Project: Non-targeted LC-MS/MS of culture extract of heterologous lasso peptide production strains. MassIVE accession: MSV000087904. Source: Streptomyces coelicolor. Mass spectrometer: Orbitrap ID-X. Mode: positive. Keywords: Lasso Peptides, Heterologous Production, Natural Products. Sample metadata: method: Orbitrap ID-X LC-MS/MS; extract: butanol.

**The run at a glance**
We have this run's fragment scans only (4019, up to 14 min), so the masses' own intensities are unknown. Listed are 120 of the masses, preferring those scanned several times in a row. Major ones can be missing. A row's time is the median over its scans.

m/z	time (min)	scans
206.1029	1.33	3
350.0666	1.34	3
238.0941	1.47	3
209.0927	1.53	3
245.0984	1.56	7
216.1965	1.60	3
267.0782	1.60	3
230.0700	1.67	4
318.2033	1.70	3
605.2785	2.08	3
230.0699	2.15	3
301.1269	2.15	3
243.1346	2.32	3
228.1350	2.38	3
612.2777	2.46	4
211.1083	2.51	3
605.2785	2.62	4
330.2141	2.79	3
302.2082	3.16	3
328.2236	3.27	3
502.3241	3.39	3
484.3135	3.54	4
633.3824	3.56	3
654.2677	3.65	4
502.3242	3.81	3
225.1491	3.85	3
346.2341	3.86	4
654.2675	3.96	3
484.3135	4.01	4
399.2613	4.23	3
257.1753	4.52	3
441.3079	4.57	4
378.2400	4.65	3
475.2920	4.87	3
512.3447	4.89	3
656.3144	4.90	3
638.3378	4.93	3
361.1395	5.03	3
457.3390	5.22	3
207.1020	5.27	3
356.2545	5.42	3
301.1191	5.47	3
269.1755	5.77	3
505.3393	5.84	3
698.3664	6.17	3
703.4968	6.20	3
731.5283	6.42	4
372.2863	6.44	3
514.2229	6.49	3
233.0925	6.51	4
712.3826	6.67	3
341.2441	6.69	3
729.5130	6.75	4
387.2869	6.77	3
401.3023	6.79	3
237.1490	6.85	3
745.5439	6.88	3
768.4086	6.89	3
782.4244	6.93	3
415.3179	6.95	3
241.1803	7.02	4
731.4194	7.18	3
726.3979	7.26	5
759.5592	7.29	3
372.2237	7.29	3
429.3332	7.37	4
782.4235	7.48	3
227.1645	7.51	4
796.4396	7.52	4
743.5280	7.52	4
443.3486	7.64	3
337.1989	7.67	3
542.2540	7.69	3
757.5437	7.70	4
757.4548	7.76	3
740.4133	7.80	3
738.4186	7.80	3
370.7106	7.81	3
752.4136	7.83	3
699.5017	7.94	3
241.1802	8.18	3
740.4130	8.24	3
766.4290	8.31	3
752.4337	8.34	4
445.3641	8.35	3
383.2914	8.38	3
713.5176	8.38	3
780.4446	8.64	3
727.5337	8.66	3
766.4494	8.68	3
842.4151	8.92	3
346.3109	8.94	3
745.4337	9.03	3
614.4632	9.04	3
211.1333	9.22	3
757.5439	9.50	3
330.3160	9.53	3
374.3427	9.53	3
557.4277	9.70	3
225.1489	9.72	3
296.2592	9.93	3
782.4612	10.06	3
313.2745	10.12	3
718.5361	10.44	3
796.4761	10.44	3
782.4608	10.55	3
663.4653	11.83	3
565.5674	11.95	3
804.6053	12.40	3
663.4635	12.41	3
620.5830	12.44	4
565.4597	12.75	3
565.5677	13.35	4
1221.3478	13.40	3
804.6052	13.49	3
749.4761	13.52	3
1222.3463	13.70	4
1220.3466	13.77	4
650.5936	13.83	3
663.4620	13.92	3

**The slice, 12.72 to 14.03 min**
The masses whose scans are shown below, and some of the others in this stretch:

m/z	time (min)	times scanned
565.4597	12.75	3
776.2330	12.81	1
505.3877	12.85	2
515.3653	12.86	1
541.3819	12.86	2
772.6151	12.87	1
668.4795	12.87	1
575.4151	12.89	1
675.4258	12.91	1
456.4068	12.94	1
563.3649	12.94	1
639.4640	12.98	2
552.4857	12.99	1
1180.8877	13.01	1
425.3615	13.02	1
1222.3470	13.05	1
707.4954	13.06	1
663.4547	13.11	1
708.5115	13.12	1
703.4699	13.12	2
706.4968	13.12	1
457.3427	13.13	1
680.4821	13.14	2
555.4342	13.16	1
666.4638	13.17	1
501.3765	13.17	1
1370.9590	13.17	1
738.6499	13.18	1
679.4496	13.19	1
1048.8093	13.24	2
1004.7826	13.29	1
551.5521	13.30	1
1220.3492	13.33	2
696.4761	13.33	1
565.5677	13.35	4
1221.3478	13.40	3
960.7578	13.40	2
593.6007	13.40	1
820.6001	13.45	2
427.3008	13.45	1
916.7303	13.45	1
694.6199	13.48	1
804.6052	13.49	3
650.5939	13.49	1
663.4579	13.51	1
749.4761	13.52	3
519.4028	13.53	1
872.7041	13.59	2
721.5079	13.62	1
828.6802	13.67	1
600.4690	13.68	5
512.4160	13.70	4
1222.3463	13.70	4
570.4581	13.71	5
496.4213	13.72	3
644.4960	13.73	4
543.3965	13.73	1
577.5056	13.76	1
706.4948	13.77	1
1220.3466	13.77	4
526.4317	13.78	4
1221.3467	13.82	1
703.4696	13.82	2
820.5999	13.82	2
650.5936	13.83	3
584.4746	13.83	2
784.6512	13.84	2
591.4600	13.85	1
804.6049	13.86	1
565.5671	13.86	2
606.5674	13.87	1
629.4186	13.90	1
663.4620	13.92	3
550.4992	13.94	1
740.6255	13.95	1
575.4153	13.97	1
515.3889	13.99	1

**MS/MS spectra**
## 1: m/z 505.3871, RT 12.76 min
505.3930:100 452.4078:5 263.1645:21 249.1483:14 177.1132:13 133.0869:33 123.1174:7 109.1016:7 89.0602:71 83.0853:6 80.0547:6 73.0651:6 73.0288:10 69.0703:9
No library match. No confident formula. Fragments with one fitting formula: 123.1174 C9H15+, 109.1016 C8H13+, 89.0602 C4H9O2+, 83.0853 C6H11+, 73.0651 C4H9O+, 73.0288 C3H5O2+, 69.0703 C5H9+. Possible markers: 89.0602 (polyethylene glycol unit).

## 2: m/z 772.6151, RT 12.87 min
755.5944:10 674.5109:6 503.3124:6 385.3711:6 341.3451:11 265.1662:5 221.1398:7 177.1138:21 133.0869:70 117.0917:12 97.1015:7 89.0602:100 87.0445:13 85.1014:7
Ion C40H86NO12+, likely [M+NH4]+ of C40H82O12; structure open. (p = 0.91). Class: Organooxygen compounds. This scan alone may not settle the call.
Peaks: m/z 85.1014 C6H13+; m/z 87.0445 C4H7O2+; m/z 89.0602 C4H9O2+; m/z 97.1015 C7H13+; m/z 117.0917 C6H13O2+; m/z 133.0869 C6H13O3+
Structure candidates for C40H82O12 [M+NH4]+, most likely first: CCCCCCCCCCCCCCCCCCOCCOCCOCCOCCOCCOCCOCCOCCOCCOCCOCCO (46%); none of these (54%)

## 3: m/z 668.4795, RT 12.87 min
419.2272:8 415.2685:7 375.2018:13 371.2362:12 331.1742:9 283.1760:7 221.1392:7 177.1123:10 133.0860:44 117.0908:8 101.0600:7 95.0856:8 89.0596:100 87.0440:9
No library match. No confident formula. Fragments with one fitting formula: 133.0860 C6H13O3+, 117.0908 C6H13O2+, 101.0600 C5H9O2+, 95.0856 C7H11+, 89.0596 C4H9O2+, 87.0440 C4H7O2+. Possible markers: 133.0860 (polyethylene glycol unit), 89.0596 (polyethylene glycol unit).

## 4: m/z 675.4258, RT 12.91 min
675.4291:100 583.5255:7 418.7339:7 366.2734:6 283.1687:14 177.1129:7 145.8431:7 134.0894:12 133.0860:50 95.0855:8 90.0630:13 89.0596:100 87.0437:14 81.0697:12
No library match. No confident formula. Fragments with one fitting formula: 133.0860 C6H13O3+, 95.0855 C7H11+, 89.0596 C4H9O2+, 87.0437 C4H7O2+, 81.0697 C6H9+. Possible markers: 133.0860 (polyethylene glycol unit), 89.0596 (polyethylene glycol unit).

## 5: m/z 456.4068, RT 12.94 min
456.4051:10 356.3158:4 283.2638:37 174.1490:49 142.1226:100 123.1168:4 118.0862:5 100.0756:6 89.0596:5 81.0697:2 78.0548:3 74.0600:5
Tentative composition C27H54NO4+. (p = 0.62).
Peaks: m/z 74.0600 C3H8NO+; m/z 100.0756 C5H10NO+; m/z 118.0862 C5H12NO2+; m/z 123.1168 C9H15+; m/z 142.1226 C8H16NO+; m/z 174.1490 C9H20NO2+; m/z 283.2638 C18H35O2+ loss of C9H19NO2; m/z 356.3158 C21H42NO3+ loss of C6H12O; m/z 456.4051 C27H54NO4+ precursor

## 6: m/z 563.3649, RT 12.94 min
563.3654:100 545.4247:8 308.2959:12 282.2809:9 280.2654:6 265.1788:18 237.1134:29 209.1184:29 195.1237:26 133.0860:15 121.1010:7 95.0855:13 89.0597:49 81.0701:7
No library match. No confident formula. Fragments with one fitting formula: 133.0860 C6H13O3+, 121.1010 C9H13+, 95.0855 C7H11+, 89.0597 C4H9O2+, 81.0701 C6H9+. Possible markers: 133.0860 (polyethylene glycol unit), 89.0597 (polyethylene glycol unit).

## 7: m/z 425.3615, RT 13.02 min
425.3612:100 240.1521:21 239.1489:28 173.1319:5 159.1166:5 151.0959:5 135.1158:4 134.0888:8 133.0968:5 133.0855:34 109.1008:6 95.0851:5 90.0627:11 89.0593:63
[M+Na]+ of C24H50O4; a weak lead is 2-[2-(2-octadecoxyethoxy)ethoxy]ethanol, CCCCCCCCCCCCCCCCCCOCCOCCOCCO or something close to it. (p = 0.61). Class: Organooxygen compounds. Another ion of the same compound would help confirm this.
Peaks: m/z 95.0851 C7H11+; m/z 109.1008 C8H13+; m/z 151.0959 C6H15O4+; m/z 425.3612 C24H50NaO4+ precursor

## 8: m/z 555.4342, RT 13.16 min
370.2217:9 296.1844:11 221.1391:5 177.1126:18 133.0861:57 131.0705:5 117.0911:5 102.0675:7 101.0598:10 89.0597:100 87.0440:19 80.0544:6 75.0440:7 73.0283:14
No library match. No confident formula. Fragments with one fitting formula: 133.0861 C6H13O3+, 131.0705 C6H11O3+, 117.0911 C6H13O2+, 101.0598 C5H9O2+, 89.0597 C4H9O2+, 87.0440 C4H7O2+, 75.0440 C3H7O2+, 73.0283 C3H5O2+. Possible markers: 133.0861 (polyethylene glycol unit), 89.0597 (polyethylene glycol unit).

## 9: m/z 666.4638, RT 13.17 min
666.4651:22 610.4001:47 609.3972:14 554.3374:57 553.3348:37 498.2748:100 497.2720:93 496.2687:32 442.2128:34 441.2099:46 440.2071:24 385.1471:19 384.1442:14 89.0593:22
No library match. No confident formula. Mass differences fit C4H8 to 610.4001. Fragments with one fitting formula: 89.0593 C4H9O2+. Possible markers: 89.0593 (polyethylene glycol unit).

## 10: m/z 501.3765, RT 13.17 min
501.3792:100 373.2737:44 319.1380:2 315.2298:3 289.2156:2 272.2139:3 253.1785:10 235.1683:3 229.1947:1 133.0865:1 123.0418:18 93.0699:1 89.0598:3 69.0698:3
Tentative composition C26H54NaO7+. Another ion of the same compound would help confirm this.

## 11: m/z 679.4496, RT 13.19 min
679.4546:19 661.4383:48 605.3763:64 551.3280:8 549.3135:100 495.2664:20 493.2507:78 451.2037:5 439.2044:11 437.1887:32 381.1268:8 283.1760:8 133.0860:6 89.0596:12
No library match. Tentative formulas, best first: C32H63N4O11+ 0.10. Mass differences fit H2O to 661.4383. Fragments with one fitting formula: 133.0860 C6H13O3+, 89.0596 C4H9O2+.

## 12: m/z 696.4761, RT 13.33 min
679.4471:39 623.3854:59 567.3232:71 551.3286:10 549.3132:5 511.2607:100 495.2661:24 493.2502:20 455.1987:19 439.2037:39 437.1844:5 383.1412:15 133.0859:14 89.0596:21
Tentative composition C42H67NO5P+. (p = 0.62).
Peaks: m/z 383.1412 C22H24O4P+; m/z 439.2037 C26H32O4P+; m/z 455.1987 C26H32O5P+; m/z 495.2661 C30H40O4P+; m/z 511.2607 C30H40O5P+ loss of C12H27N; m/z 551.3286 C34H48O4P+ loss of C8H19NO; m/z 567.3232 C34H48O5P+ loss of C8H19N; m/z 623.3854 C38H56O5P+ loss of C4H11N; m/z 679.4471 C42H64O5P+ loss of NH3

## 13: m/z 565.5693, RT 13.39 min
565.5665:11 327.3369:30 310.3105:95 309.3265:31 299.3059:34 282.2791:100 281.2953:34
[M+H]+ of C36H72N2O2; probably N-[2-(hexadecanoylamino)ethyl]octadecanamide, CCCCCCCCCCCCCCCCCC(=O)NCCNC(=O)CCCCCCCCCCCCCCC or a near isomer. (p = 0.73).
Peaks: m/z 281.2953 C18H37N2+; m/z 282.2791 C18H36NO+; m/z 299.3059 C18H39N2O+; m/z 309.3265 C20H41N2+; m/z 310.3105 C20H40NO+; m/z 327.3369 C20H43N2O+; m/z 565.5665 C36H73N2O2+ precursor

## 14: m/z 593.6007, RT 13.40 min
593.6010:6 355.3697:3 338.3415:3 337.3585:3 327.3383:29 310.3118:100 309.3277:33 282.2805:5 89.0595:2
[M+H]+ of C38H76N2O2; probably CCCCCCCCCCCCCCCCCC(=O)NCCNC(=O)CCCCCCCCCCCCCCCCC or a near isomer. (p = 0.74). Class: Fatty Acyls.
Peaks: m/z 282.2805 C18H36NO+; m/z 309.3277 C20H41N2+; m/z 310.3118 C20H40NO+; m/z 327.3383 C20H43N2O+; m/z 593.6010 C38H77N2O2+ precursor

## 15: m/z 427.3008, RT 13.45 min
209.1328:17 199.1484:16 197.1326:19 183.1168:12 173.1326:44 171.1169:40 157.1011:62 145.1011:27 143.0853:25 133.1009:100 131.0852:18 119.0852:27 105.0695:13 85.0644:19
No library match. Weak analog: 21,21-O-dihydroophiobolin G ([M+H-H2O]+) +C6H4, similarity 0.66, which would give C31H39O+. Tentative formulas, best first: C31H39O+ 0.83. Assuming C31H39O+: fragment formulas: 209.1328 C16H17+, 199.1484 C15H19+, 197.1326 C15H17+, 183.1168 C14H15+, 173.1326 C13H17+, 171.1169 C13H15+, 157.1011 C12H13+, 145.1011 C11H13+, 143.0853 C11H11+, 133.1009 C10H13+, 131.0852 C10H11+, 119.0852 C9H11+, 105.0695 C8H9+, 85.0644 C5H9O+.

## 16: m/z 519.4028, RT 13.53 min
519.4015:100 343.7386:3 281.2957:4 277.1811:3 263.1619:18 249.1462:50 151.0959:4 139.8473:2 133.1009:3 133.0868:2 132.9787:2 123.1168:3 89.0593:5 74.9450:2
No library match. Tentative formulas, best first: C30H56NaO5+ 0.15. Fragments with one fitting formula: 133.1009 C10H13+, 123.1168 C9H15+, 89.0593 C4H9O2+.

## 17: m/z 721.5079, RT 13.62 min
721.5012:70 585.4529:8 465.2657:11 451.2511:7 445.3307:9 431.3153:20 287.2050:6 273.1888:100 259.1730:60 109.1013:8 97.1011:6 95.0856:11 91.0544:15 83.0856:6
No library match. Tentative formulas, best first: C42H73O7S+ 0.09. Fragments with one fitting formula: 109.1013 C8H13+, 97.1011 C7H13+, 95.0856 C7H11+, 91.0544 C7H7+, 83.0856 C6H11+.

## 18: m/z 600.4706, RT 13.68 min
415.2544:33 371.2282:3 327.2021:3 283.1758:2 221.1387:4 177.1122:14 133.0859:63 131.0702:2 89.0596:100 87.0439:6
[M+NH4]+ of C30H62O10; probably Polidocanol, CCCCCCCCCCCCOCCOCCOCCOCCOCCOCCOCCOCCOCCO or a near isomer. (p = 0.86). Class: Organooxygen compounds.
Peaks: m/z 87.0439 C4H7O2+; m/z 89.0596 C4H9O2+; m/z 133.0859 C6H13O3+; m/z 177.1122 C8H17O4+; m/z 415.2544 C18H39O10+ loss of C12H27N

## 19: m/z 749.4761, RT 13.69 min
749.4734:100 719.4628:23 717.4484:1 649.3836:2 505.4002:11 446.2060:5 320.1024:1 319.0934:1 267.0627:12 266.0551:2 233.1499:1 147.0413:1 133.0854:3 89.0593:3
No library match. No confident formula. Mass differences fit CH2O to 719.4628. Fragments with one fitting formula: 89.0593 C4H9O2+.

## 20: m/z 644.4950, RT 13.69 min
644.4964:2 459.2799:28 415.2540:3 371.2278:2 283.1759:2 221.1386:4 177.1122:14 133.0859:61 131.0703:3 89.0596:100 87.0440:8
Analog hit: Polidocanol | CCCCCCCCCCCCOCCOCCOCCOCCOCCOCCOCCOCCOCCO | [M+NH4]+ | delta +44.0262 | +C2H4O. That gives C32H66O11 ([M+NH4]+). The scaffold is a hypothesis.
Peaks: m/z 87.0440 C4H7O2+; m/z 89.0596 C4H9O2+; m/z 131.0703 C6H11O3+; m/z 133.0859 C6H13O3+; m/z 177.1122 C8H17O4+; m/z 221.1386 C10H21O5+; m/z 283.1759 C12H27O7+; m/z 371.2278 C16H35O9+; m/z 415.2540 C18H39O10+; m/z 459.2799 C20H43O11+ loss of C12H27N; m/z 644.4964 C32H70NO11+ precursor

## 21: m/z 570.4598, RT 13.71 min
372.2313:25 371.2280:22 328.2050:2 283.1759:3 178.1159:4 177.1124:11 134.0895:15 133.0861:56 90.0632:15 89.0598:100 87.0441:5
Ion C29H64NO9+, likely [M+NH4]+ of C29H60O9; structure open. (p = 0.96). Class: Organooxygen compounds.
Peaks: m/z 87.0441 C4H7O2+; m/z 89.0598 C4H9O2+; m/z 133.0861 C6H13O3+; m/z 177.1124 C8H17O4+; m/z 371.2280 C16H35O9+ loss of C13H29N
Structure candidates for C29H60O9 [M+NH4]+, most likely first: CCCCCCCCCCCC(C)OCCOCCOCCOCCOCCOCCOCCOCCO (26%); CCCCCCCCCCCCCOCCOCCOCCOCCOCCOCCOCCOCCO (14%); CCCCCCCCCCC(CC)OCCOCCOCCOCCOCCOCCOCCOCCO (in silico) (4%); CCCCCCC(CCCCCC)OCCOCCOCCOCCOCCOCCOCCOCCO (in silico) (3%); none of these (53%)

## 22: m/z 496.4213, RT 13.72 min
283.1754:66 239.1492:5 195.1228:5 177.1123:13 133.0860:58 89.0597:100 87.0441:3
Ion C26H58NO7+, likely [M+NH4]+ of C26H54O7; structure open. (p = 0.92). Class: Organooxygen compounds.
Peaks: m/z 195.1228 C8H19O5+; m/z 239.1492 C10H23O6+; m/z 283.1754 C12H27O7+

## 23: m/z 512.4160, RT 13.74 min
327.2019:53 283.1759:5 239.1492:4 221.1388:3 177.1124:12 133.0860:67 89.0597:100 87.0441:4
Ion C26H58NO8+, likely [M+NH4]+ of C26H54O8; structure open. (p = 0.96). Class: Organooxygen compounds.
Peaks: m/z 89.0597 C4H9O2+; m/z 133.0860 C6H13O3+; m/z 177.1124 C8H17O4+; m/z 283.1759 C12H27O7+; m/z 327.2019 C14H31O8+ loss of C12H27N

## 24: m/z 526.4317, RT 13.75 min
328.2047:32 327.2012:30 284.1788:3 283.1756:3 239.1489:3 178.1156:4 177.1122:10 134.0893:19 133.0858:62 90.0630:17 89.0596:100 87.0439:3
Ion C27H60NO8+, likely [M+NH4]+ of C27H56O8; structure open. (p = 0.92). Class: Organooxygen compounds.
Peaks: m/z 327.2012 C14H31O8+ loss of C13H29N
Structure candidates for C27H56O8 [M+NH4]+, most likely first: CCCCCCCCCCCCCOCCOCCOCCOCCOCCOCCOCCO (18%); CCCCCCCCCCCC(C)OCCOCCOCCOCCOCCOCCOCCO (in silico) (6%); none of these (76%)

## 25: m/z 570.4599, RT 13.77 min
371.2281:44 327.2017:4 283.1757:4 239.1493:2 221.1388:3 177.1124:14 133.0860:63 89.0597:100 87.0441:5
Ion C29H64NO9+, likely [M+NH4]+ of C29H60O9; structure open. (p = 0.96). Class: Organooxygen compounds.
Peaks: m/z 87.0441 C4H7O2+; m/z 89.0597 C4H9O2+; m/z 133.0860 C6H13O3+; m/z 177.1124 C8H17O4+; m/z 283.1757 C12H27O7+; m/z 327.2017 C14H31O8+; m/z 371.2281 C16H35O9+ loss of C13H29N
Structure candidates for C29H60O9 [M+NH4]+, most likely first: CCCCCCCCCCCC(C)OCCOCCOCCOCCOCCOCCOCCOCCO (26%); CCCCCCCCCCCCCOCCOCCOCCOCCOCCOCCOCCOCCO (14%); CCCCCCCCCCC(CC)OCCOCCOCCOCCOCCOCCOCCOCCO (in silico) (4%); CCCCCCC(CCCCCC)OCCOCCOCCOCCOCCOCCOCCOCCO (in silico) (3%); none of these (53%)

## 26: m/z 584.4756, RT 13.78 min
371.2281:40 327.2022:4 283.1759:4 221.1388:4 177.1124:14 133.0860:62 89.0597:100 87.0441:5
Ion C30H66NO9+, likely [M+NH4]+ of C30H62O9; structure open. (p = 0.96). Class: Organooxygen compounds.
Peaks: m/z 87.0441 C4H7O2+; m/z 89.0597 C4H9O2+; m/z 133.0860 C6H13O3+; m/z 177.1124 C8H17O4+; m/z 283.1759 C12H27O7+; m/z 371.2281 C16H35O9+
Structure candidates for C30H62O9 [M+NH4]+, most likely first: CCCCCCCCCCCCCCOCCOCCOCCOCCOCCOCCOCCOCCO (56%); none of these (44%)

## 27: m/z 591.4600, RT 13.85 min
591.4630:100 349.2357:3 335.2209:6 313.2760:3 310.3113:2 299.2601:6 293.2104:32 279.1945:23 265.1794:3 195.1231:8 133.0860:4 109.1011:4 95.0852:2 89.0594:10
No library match. Tentative formulas, best first: C31H63N2O8+ 0.08. Fragments with one fitting formula: 133.0860 C6H13O3+, 109.1011 C8H13+, 95.0852 C7H11+, 89.0594 C4H9O2+. Possible markers: 89.0594 (polyethylene glycol unit).

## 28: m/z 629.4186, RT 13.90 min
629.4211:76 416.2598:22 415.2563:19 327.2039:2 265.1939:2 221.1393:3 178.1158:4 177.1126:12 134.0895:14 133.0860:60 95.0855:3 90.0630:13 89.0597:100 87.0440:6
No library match. No confident formula. Fragments with one fitting formula: 133.0860 C6H13O3+, 89.0597 C4H9O2+, 87.0440 C4H7O2+. Possible markers: 133.0860 (polyethylene glycol unit), 89.0597 (polyethylene glycol unit).

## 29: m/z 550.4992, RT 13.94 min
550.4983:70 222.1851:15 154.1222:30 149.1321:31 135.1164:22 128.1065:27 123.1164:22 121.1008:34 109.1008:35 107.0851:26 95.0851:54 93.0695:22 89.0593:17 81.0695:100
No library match. Tentative formulas, best first: C38H64NO+ 0.80. Top candidate: [M+H]+ of C38H63NO. Assuming C38H64NO+: assigned ions: 222.1851 C14H24NO+, 154.1222 C9H16NO+, 149.1321 C11H17+, 135.1164 C10H15+, 128.1065 C7H14NO+, 123.1164 C9H15+, 121.1008 C9H13+, 109.1008 C8H13+, 107.0851 C8H11+, 95.0851 C7H11+, 93.0695 C7H9+, 81.0695 C6H9+.

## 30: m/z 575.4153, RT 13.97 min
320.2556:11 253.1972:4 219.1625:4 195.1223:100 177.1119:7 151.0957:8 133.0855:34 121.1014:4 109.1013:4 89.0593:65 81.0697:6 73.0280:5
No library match. No confident formula. Fragments with one fitting formula: 89.0593 C4H9O2+, 81.0697 C6H9+. Possible markers: 89.0593 (polyethylene glycol unit).

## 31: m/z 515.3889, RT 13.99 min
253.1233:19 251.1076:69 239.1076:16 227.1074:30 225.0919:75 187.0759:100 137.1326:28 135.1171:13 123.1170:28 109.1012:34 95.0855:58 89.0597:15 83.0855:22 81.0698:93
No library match. Tentative formulas, best first: C36H51O2+ 0.85. Assuming C36H51O2+: assigned ions: 253.1233 C17H17O2+, 251.1076 C17H15O2+, 239.1076 C16H15O2+, 227.1074 C15H15O2+, 225.0919 C15H13O2+, 187.0759 C12H11O2+, 137.1326 C10H17+, 135.1171 C10H15+, 123.1170 C9H15+, 109.1012 C8H13+, 95.0855 C7H11+, 83.0855 C6H11+, 81.0698 C6H9+.

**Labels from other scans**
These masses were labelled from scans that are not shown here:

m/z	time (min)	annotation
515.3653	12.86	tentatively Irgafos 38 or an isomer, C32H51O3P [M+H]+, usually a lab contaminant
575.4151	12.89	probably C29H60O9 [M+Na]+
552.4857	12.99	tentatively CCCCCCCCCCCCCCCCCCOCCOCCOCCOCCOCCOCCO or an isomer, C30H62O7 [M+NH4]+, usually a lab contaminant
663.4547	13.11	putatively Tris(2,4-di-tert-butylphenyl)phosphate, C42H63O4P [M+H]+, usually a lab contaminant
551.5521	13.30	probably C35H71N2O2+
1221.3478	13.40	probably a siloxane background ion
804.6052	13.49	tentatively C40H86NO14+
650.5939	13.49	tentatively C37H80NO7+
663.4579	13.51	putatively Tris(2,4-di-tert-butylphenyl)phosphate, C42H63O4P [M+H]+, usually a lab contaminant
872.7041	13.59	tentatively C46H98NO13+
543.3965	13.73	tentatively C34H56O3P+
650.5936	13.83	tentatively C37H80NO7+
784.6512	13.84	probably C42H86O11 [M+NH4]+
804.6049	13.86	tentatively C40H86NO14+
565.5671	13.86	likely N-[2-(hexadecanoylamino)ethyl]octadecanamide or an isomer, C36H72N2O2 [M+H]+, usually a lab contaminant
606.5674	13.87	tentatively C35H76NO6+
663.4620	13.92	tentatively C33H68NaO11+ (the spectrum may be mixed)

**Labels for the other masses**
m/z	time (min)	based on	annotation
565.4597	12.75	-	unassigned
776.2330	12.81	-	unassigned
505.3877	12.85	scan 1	unassigned
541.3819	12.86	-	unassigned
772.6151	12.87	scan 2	probably C40H82O12 [M+NH4]+
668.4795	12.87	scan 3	unassigned
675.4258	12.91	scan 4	unassigned
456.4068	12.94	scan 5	tentatively C27H54NO4+
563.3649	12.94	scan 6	unassigned
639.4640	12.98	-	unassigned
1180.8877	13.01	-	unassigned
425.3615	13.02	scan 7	tentatively 2-[2-(2-octadecoxyethoxy)ethoxy]ethanol or an isomer, C24H50O4 [M+Na]+, usually a lab contaminant
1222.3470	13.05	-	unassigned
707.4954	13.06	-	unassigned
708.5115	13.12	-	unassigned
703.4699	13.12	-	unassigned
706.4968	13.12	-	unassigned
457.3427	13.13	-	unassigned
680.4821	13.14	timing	probably [M+NH4]+ of the molecule that gives 663.4547 (putatively Tris(2,4-di-tert-butylphenyl)phosphate), usually a lab contaminant
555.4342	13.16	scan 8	unassigned
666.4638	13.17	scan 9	unassigned
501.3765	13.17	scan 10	tentatively C26H54NaO7+
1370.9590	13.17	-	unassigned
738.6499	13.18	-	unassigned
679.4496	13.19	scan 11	unassigned
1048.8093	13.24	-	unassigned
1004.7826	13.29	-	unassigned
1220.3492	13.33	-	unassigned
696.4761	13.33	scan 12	tentatively C42H67NO5P+
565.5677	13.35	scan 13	likely N-[2-(hexadecanoylamino)ethyl]octadecanamide or an isomer, C36H72N2O2 [M+H]+, usually a lab contaminant
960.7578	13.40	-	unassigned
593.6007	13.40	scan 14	likely CCCCCCCCCCCCCCCCCC(=O)NCCNC(=O)CCCCCCCCCCCCCCCCC or an isomer, C38H76N2O2 [M+H]+, usually a lab contaminant
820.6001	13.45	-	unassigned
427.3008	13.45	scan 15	unassigned
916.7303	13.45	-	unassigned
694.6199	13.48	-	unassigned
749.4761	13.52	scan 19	unassigned
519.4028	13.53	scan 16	unassigned
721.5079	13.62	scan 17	unassigned
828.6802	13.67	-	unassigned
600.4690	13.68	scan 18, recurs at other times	likely Polidocanol or an isomer, C30H62O10 [M+NH4]+, usually a lab contaminant (perhaps background, or a peak's tail)
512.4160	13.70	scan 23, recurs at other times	probably C26H54O8 [M+NH4]+ (perhaps background, or a peak's tail)
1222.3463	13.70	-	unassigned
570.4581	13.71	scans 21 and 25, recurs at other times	probably C29H60O9 [M+NH4]+ (perhaps background, or a peak's tail)
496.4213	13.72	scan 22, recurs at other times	probably C26H54O7 [M+NH4]+ (perhaps background, or a peak's tail)
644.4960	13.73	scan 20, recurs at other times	probably C32H66O11 [M+NH4]+ (perhaps background, or a peak's tail)
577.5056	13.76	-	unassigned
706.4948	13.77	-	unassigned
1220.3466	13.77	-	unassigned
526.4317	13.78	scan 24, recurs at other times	probably C27H56O8 [M+NH4]+ (perhaps background, or a peak's tail)
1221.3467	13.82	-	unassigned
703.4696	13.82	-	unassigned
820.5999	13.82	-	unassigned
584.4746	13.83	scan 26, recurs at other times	probably C30H62O9 [M+NH4]+ (perhaps background, or a peak's tail)
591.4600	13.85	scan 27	unassigned
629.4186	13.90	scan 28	unassigned
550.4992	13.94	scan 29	unassigned
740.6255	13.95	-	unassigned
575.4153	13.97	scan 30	unassigned
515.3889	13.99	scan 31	unassigned

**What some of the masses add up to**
- At 13.11 min, 2 masses probably come from one molecule, putatively Tris(2,4-di-tert-butylphenyl)phosphate (C42H63O4P), usually a lab contaminant: 663.4547 [M+H]+ and 680.4821 [M+NH4]+.